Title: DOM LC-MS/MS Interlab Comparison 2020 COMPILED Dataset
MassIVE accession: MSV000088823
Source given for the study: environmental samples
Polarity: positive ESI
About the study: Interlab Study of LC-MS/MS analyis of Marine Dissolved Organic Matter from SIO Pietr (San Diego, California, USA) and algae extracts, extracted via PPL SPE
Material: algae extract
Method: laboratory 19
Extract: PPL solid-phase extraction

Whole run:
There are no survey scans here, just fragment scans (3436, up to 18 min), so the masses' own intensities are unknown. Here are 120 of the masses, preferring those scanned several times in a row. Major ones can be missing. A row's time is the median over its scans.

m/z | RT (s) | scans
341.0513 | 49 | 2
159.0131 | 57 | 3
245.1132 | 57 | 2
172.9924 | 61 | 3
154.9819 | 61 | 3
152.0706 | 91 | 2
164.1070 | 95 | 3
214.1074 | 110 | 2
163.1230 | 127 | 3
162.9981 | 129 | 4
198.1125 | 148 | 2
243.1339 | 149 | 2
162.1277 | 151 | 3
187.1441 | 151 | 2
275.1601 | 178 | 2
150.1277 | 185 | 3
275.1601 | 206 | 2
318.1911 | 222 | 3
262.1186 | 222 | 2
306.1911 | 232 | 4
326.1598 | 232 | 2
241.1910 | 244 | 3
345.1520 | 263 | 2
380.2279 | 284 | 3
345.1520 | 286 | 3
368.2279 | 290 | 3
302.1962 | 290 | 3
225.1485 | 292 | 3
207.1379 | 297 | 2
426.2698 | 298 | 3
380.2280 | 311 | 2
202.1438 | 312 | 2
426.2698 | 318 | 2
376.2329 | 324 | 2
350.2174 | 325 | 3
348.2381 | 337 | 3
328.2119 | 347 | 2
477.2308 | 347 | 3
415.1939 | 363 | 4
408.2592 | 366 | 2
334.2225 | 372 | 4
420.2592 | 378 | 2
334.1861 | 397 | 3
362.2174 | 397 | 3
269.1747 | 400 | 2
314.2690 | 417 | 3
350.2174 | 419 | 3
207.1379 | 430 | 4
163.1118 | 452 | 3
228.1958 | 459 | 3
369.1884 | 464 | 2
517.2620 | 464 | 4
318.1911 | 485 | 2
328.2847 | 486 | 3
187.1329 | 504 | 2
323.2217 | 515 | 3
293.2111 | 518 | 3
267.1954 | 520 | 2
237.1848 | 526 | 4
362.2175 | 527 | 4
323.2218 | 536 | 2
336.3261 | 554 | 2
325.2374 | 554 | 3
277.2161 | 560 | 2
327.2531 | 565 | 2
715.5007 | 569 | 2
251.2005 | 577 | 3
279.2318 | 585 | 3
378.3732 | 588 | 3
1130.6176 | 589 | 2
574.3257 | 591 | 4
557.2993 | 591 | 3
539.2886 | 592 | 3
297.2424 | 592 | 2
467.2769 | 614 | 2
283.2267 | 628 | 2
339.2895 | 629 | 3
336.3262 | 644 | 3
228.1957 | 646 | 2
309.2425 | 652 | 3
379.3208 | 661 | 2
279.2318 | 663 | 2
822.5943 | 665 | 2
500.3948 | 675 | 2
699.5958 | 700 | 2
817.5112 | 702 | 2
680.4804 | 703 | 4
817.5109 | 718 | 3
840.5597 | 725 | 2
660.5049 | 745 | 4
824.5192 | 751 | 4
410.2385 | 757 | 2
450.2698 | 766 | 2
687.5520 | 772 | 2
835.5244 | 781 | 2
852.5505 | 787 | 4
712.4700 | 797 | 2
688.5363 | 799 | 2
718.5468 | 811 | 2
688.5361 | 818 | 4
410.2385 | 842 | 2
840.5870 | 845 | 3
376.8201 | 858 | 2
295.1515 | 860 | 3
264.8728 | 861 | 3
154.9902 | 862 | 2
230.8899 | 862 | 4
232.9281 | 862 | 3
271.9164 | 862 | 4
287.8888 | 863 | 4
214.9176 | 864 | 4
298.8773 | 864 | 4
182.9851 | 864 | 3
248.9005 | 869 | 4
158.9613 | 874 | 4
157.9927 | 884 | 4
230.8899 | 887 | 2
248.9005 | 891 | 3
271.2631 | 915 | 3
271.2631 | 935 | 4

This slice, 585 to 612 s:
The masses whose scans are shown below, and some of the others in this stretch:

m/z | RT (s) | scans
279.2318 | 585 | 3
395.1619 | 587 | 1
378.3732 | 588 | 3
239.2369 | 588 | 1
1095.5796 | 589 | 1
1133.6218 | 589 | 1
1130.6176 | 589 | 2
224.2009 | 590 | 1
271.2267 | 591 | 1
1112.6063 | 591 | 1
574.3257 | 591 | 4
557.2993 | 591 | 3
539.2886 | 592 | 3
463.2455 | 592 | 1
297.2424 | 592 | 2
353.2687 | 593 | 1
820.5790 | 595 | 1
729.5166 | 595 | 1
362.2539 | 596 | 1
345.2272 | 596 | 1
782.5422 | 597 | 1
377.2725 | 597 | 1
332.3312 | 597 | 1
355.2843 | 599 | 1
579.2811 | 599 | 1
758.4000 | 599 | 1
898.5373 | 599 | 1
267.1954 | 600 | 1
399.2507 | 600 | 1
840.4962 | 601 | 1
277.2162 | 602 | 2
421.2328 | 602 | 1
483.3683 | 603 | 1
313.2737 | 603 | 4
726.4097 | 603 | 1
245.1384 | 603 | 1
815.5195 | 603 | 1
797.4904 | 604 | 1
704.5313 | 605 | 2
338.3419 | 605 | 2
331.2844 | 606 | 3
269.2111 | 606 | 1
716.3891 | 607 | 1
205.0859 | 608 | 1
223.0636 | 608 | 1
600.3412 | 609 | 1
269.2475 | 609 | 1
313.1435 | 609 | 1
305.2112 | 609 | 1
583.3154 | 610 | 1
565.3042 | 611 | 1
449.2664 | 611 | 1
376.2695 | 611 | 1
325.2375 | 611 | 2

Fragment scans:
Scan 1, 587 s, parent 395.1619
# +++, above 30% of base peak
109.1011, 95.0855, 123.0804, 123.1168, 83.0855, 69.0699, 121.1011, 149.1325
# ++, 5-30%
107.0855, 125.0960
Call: Likely formula C20H27O6P ([M+H]+, ion C20H28O6P+). A better scan would help confirm this.
Assigned peaks: m/z 69.0699 C5H9+; m/z 83.0855 C6H11+; m/z 95.0855 C7H11+; m/z 107.0855 C8H11+; m/z 109.1011 C8H13+; m/z 149.1325 C11H17+
Possible structures for C20H27O6P [M+H]+ (probability): CCCCOCCOCCOP(=O)(Oc1ccccc1)Oc1ccccc1 (in silico) (0.16); other (0.84)

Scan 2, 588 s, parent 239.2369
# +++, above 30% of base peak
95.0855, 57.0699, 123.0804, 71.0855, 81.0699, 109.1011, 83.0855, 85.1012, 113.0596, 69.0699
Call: Ion formula C16H31O+; adduct and structure open.
Assigned peaks: m/z 57.0699 C4H9+ (loss of C12H22O); m/z 69.0699 C5H9+ (loss of C11H22O); m/z 71.0855 C5H11+ (loss of C11H20O); m/z 81.0699 C6H9+ (loss of C10H22O); m/z 83.0855 C6H11+ (loss of C10H20O); m/z 85.1012 C6H13+ (loss of C10H18O); m/z 95.0855 C7H11+ (loss of C9H20O); m/z 109.1011 C8H13+ (loss of C8H18O)

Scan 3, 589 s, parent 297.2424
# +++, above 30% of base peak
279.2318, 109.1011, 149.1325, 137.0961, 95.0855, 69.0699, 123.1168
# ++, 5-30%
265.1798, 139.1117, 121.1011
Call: Level 3: related to FA 16:1, with +C2H2O (+42.0106 Da). Likely C18H32O3, observed as [M+H]+. Treat the relationship as a lead only.
Assigned peaks: m/z 69.0699 C5H9+; m/z 95.0855 C7H11+; m/z 109.1011 C8H13+ (loss of C10H20O3); m/z 139.1117 C9H15O+ (loss of C9H18O2); m/z 149.1325 C11H17+ (loss of C7H16O3); m/z 279.2318 C18H31O2+ (loss of H2O)

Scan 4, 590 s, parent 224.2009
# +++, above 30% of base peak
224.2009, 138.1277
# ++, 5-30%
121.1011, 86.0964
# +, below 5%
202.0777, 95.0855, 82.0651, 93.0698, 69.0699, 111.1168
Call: Likely formula C14H25NO ([M+H]+, ion C14H26NO+).
Assigned peaks: m/z 86.0964 C5H12N+ (loss of C9H14O); m/z 138.1277 C9H16N+ (loss of C5H10O); m/z 224.2009 precursor

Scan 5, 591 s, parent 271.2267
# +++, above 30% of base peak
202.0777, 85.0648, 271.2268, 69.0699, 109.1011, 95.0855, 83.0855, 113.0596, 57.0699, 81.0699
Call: Ion formula C16H31O3+; adduct and structure open.
Assigned peaks: m/z 57.0699 C4H9+; m/z 69.0699 C5H9+; m/z 81.0699 C6H9+ (loss of C10H22O3); m/z 83.0855 C6H11+ (loss of C10H20O3); m/z 85.0648 C5H9O+ (loss of C11H22O2); m/z 95.0855 C7H11+ (loss of C9H20O3); m/z 109.1011 C8H13+ (loss of C8H18O3); m/z 113.0596 C6H9O2+ (loss of C10H22O); m/z 271.2268 precursor

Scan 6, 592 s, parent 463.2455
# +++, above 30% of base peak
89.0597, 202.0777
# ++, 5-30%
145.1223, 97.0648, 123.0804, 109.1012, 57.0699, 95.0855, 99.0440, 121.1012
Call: Candidate ion formulas, none certain: C22H40O8P+ 0.71; C27H36NaO5+ 0.11. The first would be C22H39O8P as [M+H]+. Assuming C22H40O8P+: assigned product ions: 145.1223 C8H17O2+, 109.1012 C8H13+, 99.0440 C5H7O2+, 97.0648 C6H9O+, 95.0855 C7H11+, 89.0597 C4H9O2+, 57.0699 C4H9+. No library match.

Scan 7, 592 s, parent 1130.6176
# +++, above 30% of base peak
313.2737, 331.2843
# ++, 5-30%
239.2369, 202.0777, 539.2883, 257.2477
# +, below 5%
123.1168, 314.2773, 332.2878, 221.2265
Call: A weak lead: SQMG 16:0, C25H48O11S, [2M+NH4]+. Another ion of the same compound would help confirm this.
Assigned peaks: m/z 239.2369 C16H31O+; m/z 257.2477 C16H33O2+; m/z 313.2737 C19H37O3+; m/z 331.2843 C19H39O4+

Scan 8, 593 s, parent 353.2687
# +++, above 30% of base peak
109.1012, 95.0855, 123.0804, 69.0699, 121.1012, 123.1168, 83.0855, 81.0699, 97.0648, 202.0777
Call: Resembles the [M+H-H2O]+ spectrum of FA 18:1;O2 (m/z 297.2424); the precursor differs by +C3H4O. That gives C21H37O4+. The scaffold is a hypothesis.
Assigned peaks: m/z 69.0699 C5H9+; m/z 81.0699 C6H9+; m/z 83.0855 C6H11+; m/z 95.0855 C7H11+; m/z 97.0648 C6H9O+; m/z 109.1012 C8H13+

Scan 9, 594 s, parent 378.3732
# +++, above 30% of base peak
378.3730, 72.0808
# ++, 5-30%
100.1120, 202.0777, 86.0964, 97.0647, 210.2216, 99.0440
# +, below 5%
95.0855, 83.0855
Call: Likely formula C25H47NO ([M+H]+, ion C25H48NO+).
Assigned peaks: m/z 72.0808 C4H10N+; m/z 83.0855 C6H11+; m/z 86.0964 C5H12N+; m/z 95.0855 C7H11+; m/z 97.0647 C6H9O+; m/z 100.1120 C6H14N+; m/z 210.2216 C14H28N+ (loss of C11H20O); m/z 378.3730 precursor

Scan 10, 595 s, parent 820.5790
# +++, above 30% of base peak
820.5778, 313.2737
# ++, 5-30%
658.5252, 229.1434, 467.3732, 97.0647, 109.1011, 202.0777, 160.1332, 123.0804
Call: A weak lead: Hex2Cer 31:1;O2, C43H81NO13, [M+H]+.
Assigned peaks: m/z 97.0647 C6H9O+; m/z 109.1011 C8H13+; m/z 160.1332 C8H18NO2+; m/z 229.1434 C12H21O4+; m/z 313.2737 C19H37O3+; m/z 467.3732 C28H51O5+; m/z 658.5252 C37H72NO8+ (loss of C6H10O5); m/z 820.5778 precursor

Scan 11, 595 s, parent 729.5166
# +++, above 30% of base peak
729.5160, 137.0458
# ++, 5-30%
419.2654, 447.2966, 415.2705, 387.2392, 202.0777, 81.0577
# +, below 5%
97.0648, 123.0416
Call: Small ions: 137.0458 C5H5N4O+. Candidate ion formulas, none certain: C41H69N4O7+ 0.19. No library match.

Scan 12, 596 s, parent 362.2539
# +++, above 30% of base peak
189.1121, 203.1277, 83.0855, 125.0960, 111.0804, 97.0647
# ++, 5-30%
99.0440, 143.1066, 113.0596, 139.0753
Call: Likely formula C18H32O6 ([M+NH4]+, ion C18H36NO6+).
Assigned peaks: m/z 83.0855 C6H11+; m/z 97.0647 C6H9O+; m/z 99.0440 C5H7O2+; m/z 111.0804 C7H11O+; m/z 113.0596 C6H9O2+; m/z 139.0753 C8H11O2+; m/z 143.1066 C8H15O2+; m/z 189.1121 C9H17O4+ (loss of C9H19NO2); m/z 203.1277 C10H19O4+ (loss of C8H17NO2)

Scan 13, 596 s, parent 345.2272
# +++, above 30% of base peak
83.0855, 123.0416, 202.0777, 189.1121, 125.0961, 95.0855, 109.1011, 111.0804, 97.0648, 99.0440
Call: Comes out with scan 12, and together they fit one molecule, C18H32O6, as [M+NH4]+ there and [M+H]+ here. That would make the ion C18H33O6+.
Assigned peaks: m/z 83.0855 C6H11+; m/z 95.0855 C7H11+; m/z 97.0648 C6H9O+; m/z 99.0440 C5H7O2+; m/z 109.1011 C8H13+; m/z 111.0804 C7H11O+; m/z 189.1121 C9H17O4+ (loss of C9H16O2)

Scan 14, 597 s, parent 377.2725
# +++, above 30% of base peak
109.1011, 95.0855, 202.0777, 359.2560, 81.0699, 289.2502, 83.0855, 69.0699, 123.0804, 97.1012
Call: Small ions: 109.1011 C8H13+, 97.1012 C7H13+, 95.0855 C7H11+, 83.0855 C6H11+, 81.0699 C6H9+, 69.0699 C5H9+. No formula scored well. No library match.

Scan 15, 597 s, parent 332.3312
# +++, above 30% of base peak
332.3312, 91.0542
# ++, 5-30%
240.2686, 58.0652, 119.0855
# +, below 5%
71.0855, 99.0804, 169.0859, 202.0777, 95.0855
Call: Ion formula C23H42N+; adduct and structure open. Likely class: Benzene and substituted derivatives.
Assigned peaks: m/z 58.0652 C3H8N+; m/z 71.0855 C5H11+; m/z 91.0542 C7H7+; m/z 95.0855 C7H11+; m/z 119.0855 C9H11+; m/z 240.2686 C16H34N+ (loss of C7H8); m/z 332.3312 precursor

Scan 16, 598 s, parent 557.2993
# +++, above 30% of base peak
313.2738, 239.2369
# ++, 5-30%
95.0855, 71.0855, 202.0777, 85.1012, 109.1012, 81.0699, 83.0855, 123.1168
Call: Comes out with scan 7, and the two masses fit one molecule, C25H48O11S, as [2M+NH4]+ there and [M+H]+ here. Probably SQMG 16:0, C25H48O11S, as [M+H]+.
Assigned peaks: m/z 71.0855 C5H11+; m/z 81.0699 C6H9+; m/z 83.0855 C6H11+; m/z 85.1012 C6H13+; m/z 95.0855 C7H11+; m/z 109.1012 C8H13+; m/z 239.2369 C16H31O+; m/z 313.2738 C19H37O3+

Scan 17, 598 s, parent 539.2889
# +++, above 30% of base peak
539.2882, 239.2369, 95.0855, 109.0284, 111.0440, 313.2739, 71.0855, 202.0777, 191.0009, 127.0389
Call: Appears at about the same time as scan 16, and together they fit one molecule, C25H48O11S, as [M+H]+ there and [M+H-H2O]+ here. That would make the ion C25H47O10S+.
Assigned peaks: m/z 71.0855 C5H11+; m/z 95.0855 C7H11+; m/z 109.0284 C6H5O2+; m/z 111.0440 C6H7O2+; m/z 127.0389 C6H7O3+; m/z 191.0009 C6H7O5S+; m/z 239.2369 C16H31O+; m/z 313.2739 C19H37O3+; m/z 539.2882 precursor

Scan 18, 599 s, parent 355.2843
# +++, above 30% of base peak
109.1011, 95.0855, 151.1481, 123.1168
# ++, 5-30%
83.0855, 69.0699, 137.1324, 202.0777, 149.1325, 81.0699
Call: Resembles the [M+H-H2O]+ spectrum of MG 16:1 (m/z 311.2581); the precursor differs by +C2H4O. Ion formula C21H39O4+. The link is tentative.
Assigned peaks: m/z 69.0699 C5H9+; m/z 81.0699 C6H9+; m/z 83.0855 C6H11+; m/z 95.0855 C7H11+; m/z 109.1011 C8H13+; m/z 137.1324 C10H17+; m/z 149.1325 C11H17+; m/z 151.1481 C11H19+

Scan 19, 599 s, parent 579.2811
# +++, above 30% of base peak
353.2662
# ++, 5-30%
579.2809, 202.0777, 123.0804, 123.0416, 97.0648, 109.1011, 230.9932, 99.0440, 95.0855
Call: Probably SQMG 16:0, C25H48O11S, as [M+Na]+.
Assigned peaks: m/z 95.0855 C7H11+; m/z 97.0648 C6H9O+; m/z 99.0440 C5H7O2+; m/z 109.1011 C8H13+; m/z 123.0416 C5H8NaO2+; m/z 353.2662 C19H38NaO4+; m/z 579.2809 precursor

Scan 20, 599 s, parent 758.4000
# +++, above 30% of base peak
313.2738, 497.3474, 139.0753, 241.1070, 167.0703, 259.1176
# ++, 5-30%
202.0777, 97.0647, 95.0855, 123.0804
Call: Small ions: 167.0703 C9H11O3+, 139.0753 C8H11O2+, 97.0647 C6H9O+, 95.0855 C7H11+. Candidate ion formulas, none certain: C41H57N3NaO9+ 0.11. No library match.

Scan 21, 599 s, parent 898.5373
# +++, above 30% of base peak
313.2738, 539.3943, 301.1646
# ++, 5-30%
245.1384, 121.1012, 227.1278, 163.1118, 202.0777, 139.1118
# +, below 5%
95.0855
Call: Likely formula C43H76O18 ([M+NH4]+, ion C43H80NO18+).
Assigned peaks: m/z 95.0855 C7H11+; m/z 139.1118 C9H15O+; m/z 163.1118 C11H15O+; m/z 227.1278 C12H19O4+; m/z 245.1384 C12H21O5+; m/z 301.1646 C15H25O6+; m/z 313.2738 C19H37O3+; m/z 539.3943 C31H55O7+

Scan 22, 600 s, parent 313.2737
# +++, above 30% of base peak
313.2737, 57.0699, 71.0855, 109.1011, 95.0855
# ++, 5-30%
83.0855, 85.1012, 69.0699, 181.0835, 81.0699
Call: Probably MG 16:0, C19H38O4, as [M+H-H2O]+.
Assigned peaks: m/z 57.0699 C4H9+; m/z 69.0699 C5H9+; m/z 71.0855 C5H11+; m/z 81.0699 C6H9+; m/z 83.0855 C6H11+; m/z 85.1012 C6H13+; m/z 95.0855 C7H11+; m/z 109.1011 C8H13+; m/z 313.2737 precursor

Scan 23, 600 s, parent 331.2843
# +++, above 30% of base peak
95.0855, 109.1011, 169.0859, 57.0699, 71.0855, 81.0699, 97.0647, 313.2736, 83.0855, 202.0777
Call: Likely formula C19H38O4 ([M+H]+, ion C19H39O4+).
Assigned peaks: m/z 57.0699 C4H9+; m/z 71.0855 C5H11+; m/z 81.0699 C6H9+; m/z 83.0855 C6H11+; m/z 95.0855 C7H11+; m/z 97.0647 C6H9O+; m/z 109.1011 C8H13+; m/z 313.2736 C19H37O3+ (loss of H2O)

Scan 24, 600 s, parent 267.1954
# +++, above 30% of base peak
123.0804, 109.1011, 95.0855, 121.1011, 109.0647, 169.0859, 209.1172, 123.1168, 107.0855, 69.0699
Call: Ion formula C16H27O3+; adduct and structure open.
Assigned peaks: m/z 69.0699 C5H9+ (loss of C11H18O3); m/z 95.0855 C7H11+ (loss of C9H16O3); m/z 107.0855 C8H11+ (loss of C8H16O3); m/z 109.0647 C7H9O+ (loss of C9H18O2); m/z 109.1011 C8H13+ (loss of C8H14O3); m/z 169.0859 C9H13O3+ (loss of C7H14); m/z 209.1172 C12H17O3+ (loss of C4H10)

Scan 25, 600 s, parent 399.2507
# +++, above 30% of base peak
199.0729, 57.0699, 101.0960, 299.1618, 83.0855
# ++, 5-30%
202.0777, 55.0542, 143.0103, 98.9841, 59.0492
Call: Best structure, with high confidence: Tri(butoxyethyl)phosphate, CCCCOCCOP(=O)(OCCOCCCC)OCCOCCCC (C18H39O7P, [M+H]+).
Assigned peaks: m/z 55.0542 C4H7+; m/z 57.0699 C4H9+ from *CCCC; m/z 59.0492 C3H7O+; m/z 83.0855 C6H11+; m/z 98.9841 H4O4P+; m/z 101.0960 C6H13O+ from *CCOCCCC; m/z 143.0103 C2H8O5P+; m/z 199.0729 C6H16O5P+; m/z 299.1618 C12H28O6P+ from *OP(=O)(OCCOCCCC)OCCOCCCC
Possible structures for C18H39O7P [M+H]+ (probability): Tri(butoxyethyl)phosphate, CCCCOCCOP(=O)(OCCOCCCC)OCCOCCCC (0.97); other (0.03)

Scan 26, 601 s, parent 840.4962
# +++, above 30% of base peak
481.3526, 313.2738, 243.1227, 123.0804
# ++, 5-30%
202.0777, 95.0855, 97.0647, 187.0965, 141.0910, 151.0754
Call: Likely formula C40H70O17 ([M+NH4]+, ion C40H74NO17+). A better scan would help confirm this.
Assigned peaks: m/z 95.0855 C7H11+; m/z 97.0647 C6H9O+; m/z 141.0910 C8H13O2+; m/z 151.0754 C9H11O2+; m/z 187.0965 C9H15O4+; m/z 243.1227 C12H19O5+; m/z 313.2738 C19H37O3+; m/z 481.3526 C28H49O6+

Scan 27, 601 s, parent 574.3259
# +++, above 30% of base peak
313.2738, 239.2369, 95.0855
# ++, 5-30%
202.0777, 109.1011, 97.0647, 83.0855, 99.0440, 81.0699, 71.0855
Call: Elutes with scan 16, and the two masses fit one molecule, C25H48O11S, as [M+H]+ there and [M+NH4]+ here. A weak lead: SQMG 16:0, C25H48O11S, [M+NH4]+. A better scan would help confirm this.
Assigned peaks: m/z 71.0855 C5H11+; m/z 81.0699 C6H9+; m/z 83.0855 C6H11+; m/z 95.0855 C7H11+; m/z 97.0647 C6H9O+; m/z 99.0440 C5H7O2+; m/z 109.1011 C8H13+; m/z 239.2369 C16H31O+; m/z 313.2738 C19H37O3+

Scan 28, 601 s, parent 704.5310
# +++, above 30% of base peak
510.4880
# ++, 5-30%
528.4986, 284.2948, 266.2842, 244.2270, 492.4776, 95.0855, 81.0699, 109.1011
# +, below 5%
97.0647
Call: [M+H]+ of C38H73NO10; a weak lead is Alpha-Galactouronosylceramide II, CCCCCCCCCCCCCCCC(O)C(COC1OC(C(=O)O)C(O)C(O)C1O)NC(=O)C(O)CCCCCCCCCCCC or something close to it. Likely class: Sphingolipids.
Assigned peaks: m/z 81.0699 C6H9+; m/z 95.0855 C7H11+; m/z 97.0647 C6H9O+; m/z 109.1011 C8H13+; m/z 244.2270 C14H30NO2+; m/z 266.2842 C18H36N+; m/z 284.2948 C18H38NO+; m/z 492.4776 C32H62NO2+; m/z 510.4880 C32H64NO3+ (loss of C6H10O7); m/z 528.4986 C32H66NO4+ (loss of C6H8O6)

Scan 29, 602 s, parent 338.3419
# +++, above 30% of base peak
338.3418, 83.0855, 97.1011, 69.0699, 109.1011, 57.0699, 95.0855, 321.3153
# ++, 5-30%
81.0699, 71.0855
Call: Likely formula C22H43NO ([M+H]+, ion C22H44NO+).
Assigned peaks: m/z 57.0699 C4H9+; m/z 69.0699 C5H9+; m/z 71.0855 C5H11+; m/z 81.0699 C6H9+; m/z 83.0855 C6H11+; m/z 95.0855 C7H11+; m/z 97.1011 C7H13+; m/z 109.1011 C8H13+; m/z 321.3153 C22H41O+ (loss of NH3); m/z 338.3418 precursor

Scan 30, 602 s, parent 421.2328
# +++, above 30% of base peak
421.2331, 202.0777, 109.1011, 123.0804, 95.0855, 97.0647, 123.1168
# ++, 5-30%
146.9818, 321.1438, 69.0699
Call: Appears at about the same time as scan 25, and the two masses fit one molecule, C18H39O7P, as [M+H]+ there and [M+Na]+ here. The ion is then C18H39NaO7P+.
Assigned peaks: m/z 69.0699 C5H9+; m/z 95.0855 C7H11+; m/z 97.0647 C6H9O+; m/z 109.1011 C8H13+; m/z 146.9818 C2H5NaO4P+; m/z 321.1438 C12H27NaO6P+ (loss of C6H12O); m/z 421.2331 precursor
Possible structures for C18H39O7P [M+Na]+ (probability): Tri(butoxyethyl)phosphate, CCCCOCCOP(=O)(OCCOCCCC)OCCOCCCC (0.10); tris[2-(2-methylpropoxy)ethyl] phosphate, CC(C)COCCOP(=O)(OCCOCC(C)C)OCCOCC(C)C (0.05); other (0.85)

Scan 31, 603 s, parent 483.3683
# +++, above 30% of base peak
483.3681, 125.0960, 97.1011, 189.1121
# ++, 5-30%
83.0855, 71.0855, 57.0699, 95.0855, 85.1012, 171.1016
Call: Candidate ion formulas, none certain: C28H51O6+ 0.88. The first would be C28H50O6 as [M+H]+. Assuming C28H51O6+: fragment formulas: 189.1121 C9H17O4+, 171.1016 C9H15O3+, 97.1011 C7H13+, 95.0855 C7H11+, 85.1012 C6H13+, 83.0855 C6H11+, 71.0855 C5H11+, 57.0699 C4H9+. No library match.

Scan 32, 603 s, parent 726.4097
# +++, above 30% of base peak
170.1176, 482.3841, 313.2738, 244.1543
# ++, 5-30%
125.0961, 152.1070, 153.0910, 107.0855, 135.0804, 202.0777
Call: Best ion formula, uncertain: C34H64NO13S+. Another ion of the same compound would help confirm this.
Assigned peaks: m/z 107.0855 C8H11+; m/z 135.0804 C9H11O+; m/z 152.1070 C9H14NO+; m/z 153.0910 C9H13O2+; m/z 170.1176 C9H16NO2+; m/z 244.1543 C12H22NO4+; m/z 313.2738 C19H37O3+; m/z 482.3841 C28H52NO5+

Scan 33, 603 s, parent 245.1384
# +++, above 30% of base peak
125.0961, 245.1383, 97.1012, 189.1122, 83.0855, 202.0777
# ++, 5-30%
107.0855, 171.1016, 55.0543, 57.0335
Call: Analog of Diethyl 2-methyl-3-oxosuccinate (CCOC(=O)C(=O)C(C)C(=O)OCC); mass difference +42.0470, +C3H6. So [M+H]+ of C12H20O5. The scaffold is a hypothesis.
Assigned peaks: m/z 55.0543 C4H7+ (loss of C8H14O5); m/z 57.0335 C3H5O+ (loss of C9H16O4); m/z 83.0855 C6H11+ (loss of C6H10O5); m/z 97.1012 C7H13+ (loss of C5H8O5); m/z 107.0855 C8H11+ (loss of C4H10O5); m/z 171.1016 C9H15O3+ (loss of C3H6O2); m/z 189.1122 C9H17O4+ (loss of C3H4O); m/z 245.1383 precursor

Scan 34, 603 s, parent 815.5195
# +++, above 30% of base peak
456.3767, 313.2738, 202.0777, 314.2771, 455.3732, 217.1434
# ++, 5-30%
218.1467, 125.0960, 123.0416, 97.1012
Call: Small ions: 97.1012 C7H13+. No formula scored well. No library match.

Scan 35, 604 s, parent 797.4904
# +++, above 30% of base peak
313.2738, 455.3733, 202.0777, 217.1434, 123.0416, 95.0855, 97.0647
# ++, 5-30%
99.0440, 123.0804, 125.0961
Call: Small ions: 99.0440 C5H7O2+, 97.0647 C6H9O+, 95.0855 C7H11+. No formula scored well. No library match.

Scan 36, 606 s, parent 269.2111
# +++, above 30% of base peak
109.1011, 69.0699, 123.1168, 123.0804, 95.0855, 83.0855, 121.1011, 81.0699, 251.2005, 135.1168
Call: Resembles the [M+H-H2O]+ spectrum of FA 16:1 (m/z 237.2213); the precursor differs by +O2. Ion formula C16H29O3+. Treat the relationship as a lead only.
Assigned peaks: m/z 69.0699 C5H9+; m/z 81.0699 C6H9+ (loss of C10H20O3); m/z 83.0855 C6H11+ (loss of C10H18O3); m/z 95.0855 C7H11+ (loss of C9H18O3); m/z 109.1011 C8H13+ (loss of C8H16O3); m/z 135.1168 C10H15+ (loss of C6H14O3); m/z 251.2005 C16H27O2+ (loss of H2O)

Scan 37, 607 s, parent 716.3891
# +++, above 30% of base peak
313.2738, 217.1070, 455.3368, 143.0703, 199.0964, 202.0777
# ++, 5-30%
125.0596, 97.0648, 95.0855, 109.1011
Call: Small ions: 143.0703 C7H11O3+, 125.0596 C7H9O2+, 109.1011 C8H13+, 97.0648 C6H9O+, 95.0855 C7H11+. No formula scored well. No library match.

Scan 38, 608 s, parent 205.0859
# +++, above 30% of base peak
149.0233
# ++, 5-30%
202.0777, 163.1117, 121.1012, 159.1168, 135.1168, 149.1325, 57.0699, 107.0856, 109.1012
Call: Ion formula C12H13O3+; adduct and structure open.
Assigned peaks: m/z 57.0699 C4H9+ (loss of C8H4O3); m/z 107.0856 C8H11+ (loss of C4H2O3); m/z 149.0233 C8H5O3+ (loss of C4H8)

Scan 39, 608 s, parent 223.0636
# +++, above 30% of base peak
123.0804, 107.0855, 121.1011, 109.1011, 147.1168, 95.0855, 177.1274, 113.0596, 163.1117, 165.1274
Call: Ion formula C8H15O5S+; adduct and structure open. Possibly formed in the source.
Assigned peaks: m/z 95.0855 C7H11+ (loss of CH4O5S); m/z 107.0855 C8H11+; m/z 109.1011 C8H13+ (loss of H2O5S); m/z 113.0596 C6H9O2+ (loss of C2H6O3S)

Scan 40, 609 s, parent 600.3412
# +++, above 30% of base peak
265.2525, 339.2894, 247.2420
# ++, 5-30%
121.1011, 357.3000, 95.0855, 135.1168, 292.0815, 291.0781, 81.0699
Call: Ion formula C27H54NO11S+; adduct and structure open.
Assigned peaks: m/z 81.0699 C6H9+; m/z 95.0855 C7H11+; m/z 135.1168 C10H15+; m/z 247.2420 C18H31+; m/z 265.2525 C18H33O+; m/z 292.0815 C14H14NO6+; m/z 339.2894 C21H39O3+; m/z 357.3000 C21H41O4+

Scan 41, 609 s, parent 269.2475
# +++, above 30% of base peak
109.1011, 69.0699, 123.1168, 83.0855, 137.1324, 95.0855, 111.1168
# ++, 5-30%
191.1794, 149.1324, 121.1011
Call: Likely formula C17H32O2 ([M+H]+, ion C17H33O2+).
Assigned peaks: m/z 69.0699 C5H9+; m/z 83.0855 C6H11+ (loss of C11H22O2); m/z 95.0855 C7H11+ (loss of C10H22O2); m/z 109.1011 C8H13+ (loss of C9H20O2); m/z 111.1168 C8H15+ (loss of C9H18O2); m/z 137.1324 C10H17+ (loss of C7H16O2); m/z 191.1794 C14H23+
Possible structures for C17H32O2 [M+H]+ (probability): CC(O)CC1C(C)(O)CCC2C(C)(C)CCCC21C (0.16); other (0.84)

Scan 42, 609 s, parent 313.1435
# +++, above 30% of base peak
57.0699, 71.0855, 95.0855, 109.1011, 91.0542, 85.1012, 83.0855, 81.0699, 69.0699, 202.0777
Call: Likely formula C19H20O4 ([M+H]+, ion C19H21O4+).
Assigned peaks: m/z 57.0699 C4H9+; m/z 69.0699 C5H9+; m/z 71.0855 C5H11+; m/z 81.0699 C6H9+; m/z 83.0855 C6H11+; m/z 85.1012 C6H13+; m/z 91.0542 C7H7+; m/z 95.0855 C7H11+; m/z 109.1011 C8H13+

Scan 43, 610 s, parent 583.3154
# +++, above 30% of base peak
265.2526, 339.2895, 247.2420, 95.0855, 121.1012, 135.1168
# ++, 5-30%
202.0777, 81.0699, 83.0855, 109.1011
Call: A weak lead: SQMG 18:1, C27H50O11S, [M+H]+.
Assigned peaks: m/z 81.0699 C6H9+; m/z 83.0855 C6H11+; m/z 95.0855 C7H11+; m/z 109.1011 C8H13+; m/z 135.1168 C10H15+; m/z 247.2420 C18H31+; m/z 265.2526 C18H33O+; m/z 339.2895 C21H39O3+

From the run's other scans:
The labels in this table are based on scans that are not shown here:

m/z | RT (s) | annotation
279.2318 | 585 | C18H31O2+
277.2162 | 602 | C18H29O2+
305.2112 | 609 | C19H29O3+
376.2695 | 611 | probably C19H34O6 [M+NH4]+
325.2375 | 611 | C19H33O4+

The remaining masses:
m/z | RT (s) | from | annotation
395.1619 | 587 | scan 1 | probably C20H27O6P [M+H]+
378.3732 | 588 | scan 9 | probably C25H47NO [M+H]+
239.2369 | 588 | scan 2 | C16H31O+
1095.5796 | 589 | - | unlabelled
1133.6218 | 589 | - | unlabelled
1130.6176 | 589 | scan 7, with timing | probably [2M+NH4]+ of the molecule that gives 557.2993 (likely SQMG 16:0)
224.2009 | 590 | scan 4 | probably C14H25NO [M+H]+
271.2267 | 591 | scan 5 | C16H31O3+
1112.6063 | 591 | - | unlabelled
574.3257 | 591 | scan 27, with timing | probably [M+NH4]+ of the molecule that gives 557.2993 (likely SQMG 16:0)
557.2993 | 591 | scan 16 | likely SQMG 16:0, C25H48O11S [M+H]+
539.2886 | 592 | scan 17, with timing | probably [M+H-H2O]+ of the molecule that gives 557.2993 (likely SQMG 16:0)
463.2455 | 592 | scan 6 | unlabelled
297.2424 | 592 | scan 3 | probably C18H32O3 [M+H]+
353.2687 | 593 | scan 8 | C21H37O4+
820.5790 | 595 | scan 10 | tentatively Hex2Cer 31:1;O2, C43H81NO13 [M+H]+
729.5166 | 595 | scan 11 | unlabelled
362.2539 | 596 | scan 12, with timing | probably [M+NH4]+ of the molecule that gives 345.2272 (C18H32O6)
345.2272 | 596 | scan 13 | probably C18H32O6 [M+H]+
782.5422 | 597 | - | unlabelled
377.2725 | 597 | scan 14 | unlabelled
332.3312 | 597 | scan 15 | C23H42N+
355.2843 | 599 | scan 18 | C21H39O4+
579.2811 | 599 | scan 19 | likely SQMG 16:0, C25H48O11S [M+Na]+
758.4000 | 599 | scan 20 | unlabelled
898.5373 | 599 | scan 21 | probably C43H76O18 [M+NH4]+
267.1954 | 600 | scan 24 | C16H27O3+
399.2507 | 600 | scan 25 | Tri(butoxyethyl)phosphate, C18H39O7P [M+H]+, usually a lab contaminant
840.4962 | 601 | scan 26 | probably C40H70O17 [M+NH4]+
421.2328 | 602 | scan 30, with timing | probably [M+Na]+ of the molecule that gives 399.2507 (Tri(butoxyethyl)phosphate), usually a lab contaminant
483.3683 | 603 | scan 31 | unlabelled
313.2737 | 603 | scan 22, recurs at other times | likely MG 16:0, C19H38O4 [M+H-H2O]+ (perhaps background, or a peak's tail)
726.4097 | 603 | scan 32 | tentatively C34H64NO13S+
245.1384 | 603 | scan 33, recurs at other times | probably C12H20O5 [M+H]+ (perhaps background, or a peak's tail)
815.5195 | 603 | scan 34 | unlabelled
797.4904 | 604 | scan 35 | unlabelled
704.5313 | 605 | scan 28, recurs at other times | tentatively Alpha-Galactouronosylceramide II or an isomer, C38H73NO10 [M+H]+ (perhaps background, or a peak's tail)
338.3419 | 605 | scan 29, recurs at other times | probably C22H43NO [M+H]+ (perhaps background, or a peak's tail)
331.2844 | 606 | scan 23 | probably C19H38O4 [M+H]+
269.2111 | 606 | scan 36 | C16H29O3+
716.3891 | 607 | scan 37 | unlabelled
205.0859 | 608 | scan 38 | C12H13O3+
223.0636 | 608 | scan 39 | probably C8H15O5S+
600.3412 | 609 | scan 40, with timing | probably [M+NH4]+ of the molecule that gives 583.3154 (tentatively SQMG 18:1)
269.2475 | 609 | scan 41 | probably C17H32O2 [M+H]+
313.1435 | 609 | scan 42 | probably C19H20O4 [M+H]+
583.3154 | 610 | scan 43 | tentatively SQMG 18:1, C27H50O11S [M+H]+
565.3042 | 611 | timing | probably [M+H-H2O]+ of the molecule that gives 583.3154 (tentatively SQMG 18:1)
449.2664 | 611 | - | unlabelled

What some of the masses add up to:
- At 591 s, 4 masses probably come from one molecule, likely SQMG 16:0 (C25H48O11S): 557.2993 [M+H]+, 574.3257 [M+NH4]+, 539.2886 [M+H-H2O]+ and 1130.6176 [2M+NH4]+.
- At 596 s, 2 masses probably come from one molecule, C18H32O6: 345.2272 [M+H]+ and 362.2539 [M+NH4]+.
- At 600 s, 2 masses probably come from one molecule, Tri(butoxyethyl)phosphate (C18H39O7P), usually a lab contaminant: 399.2507 [M+H]+ and 421.2328 [M+Na]+.
- At 610 s, 3 masses probably come from one molecule, tentatively SQMG 18:1 (C27H50O11S): 583.3154 [M+H]+, 600.3412 [M+NH4]+ and 565.3042 [M+H-H2O]+.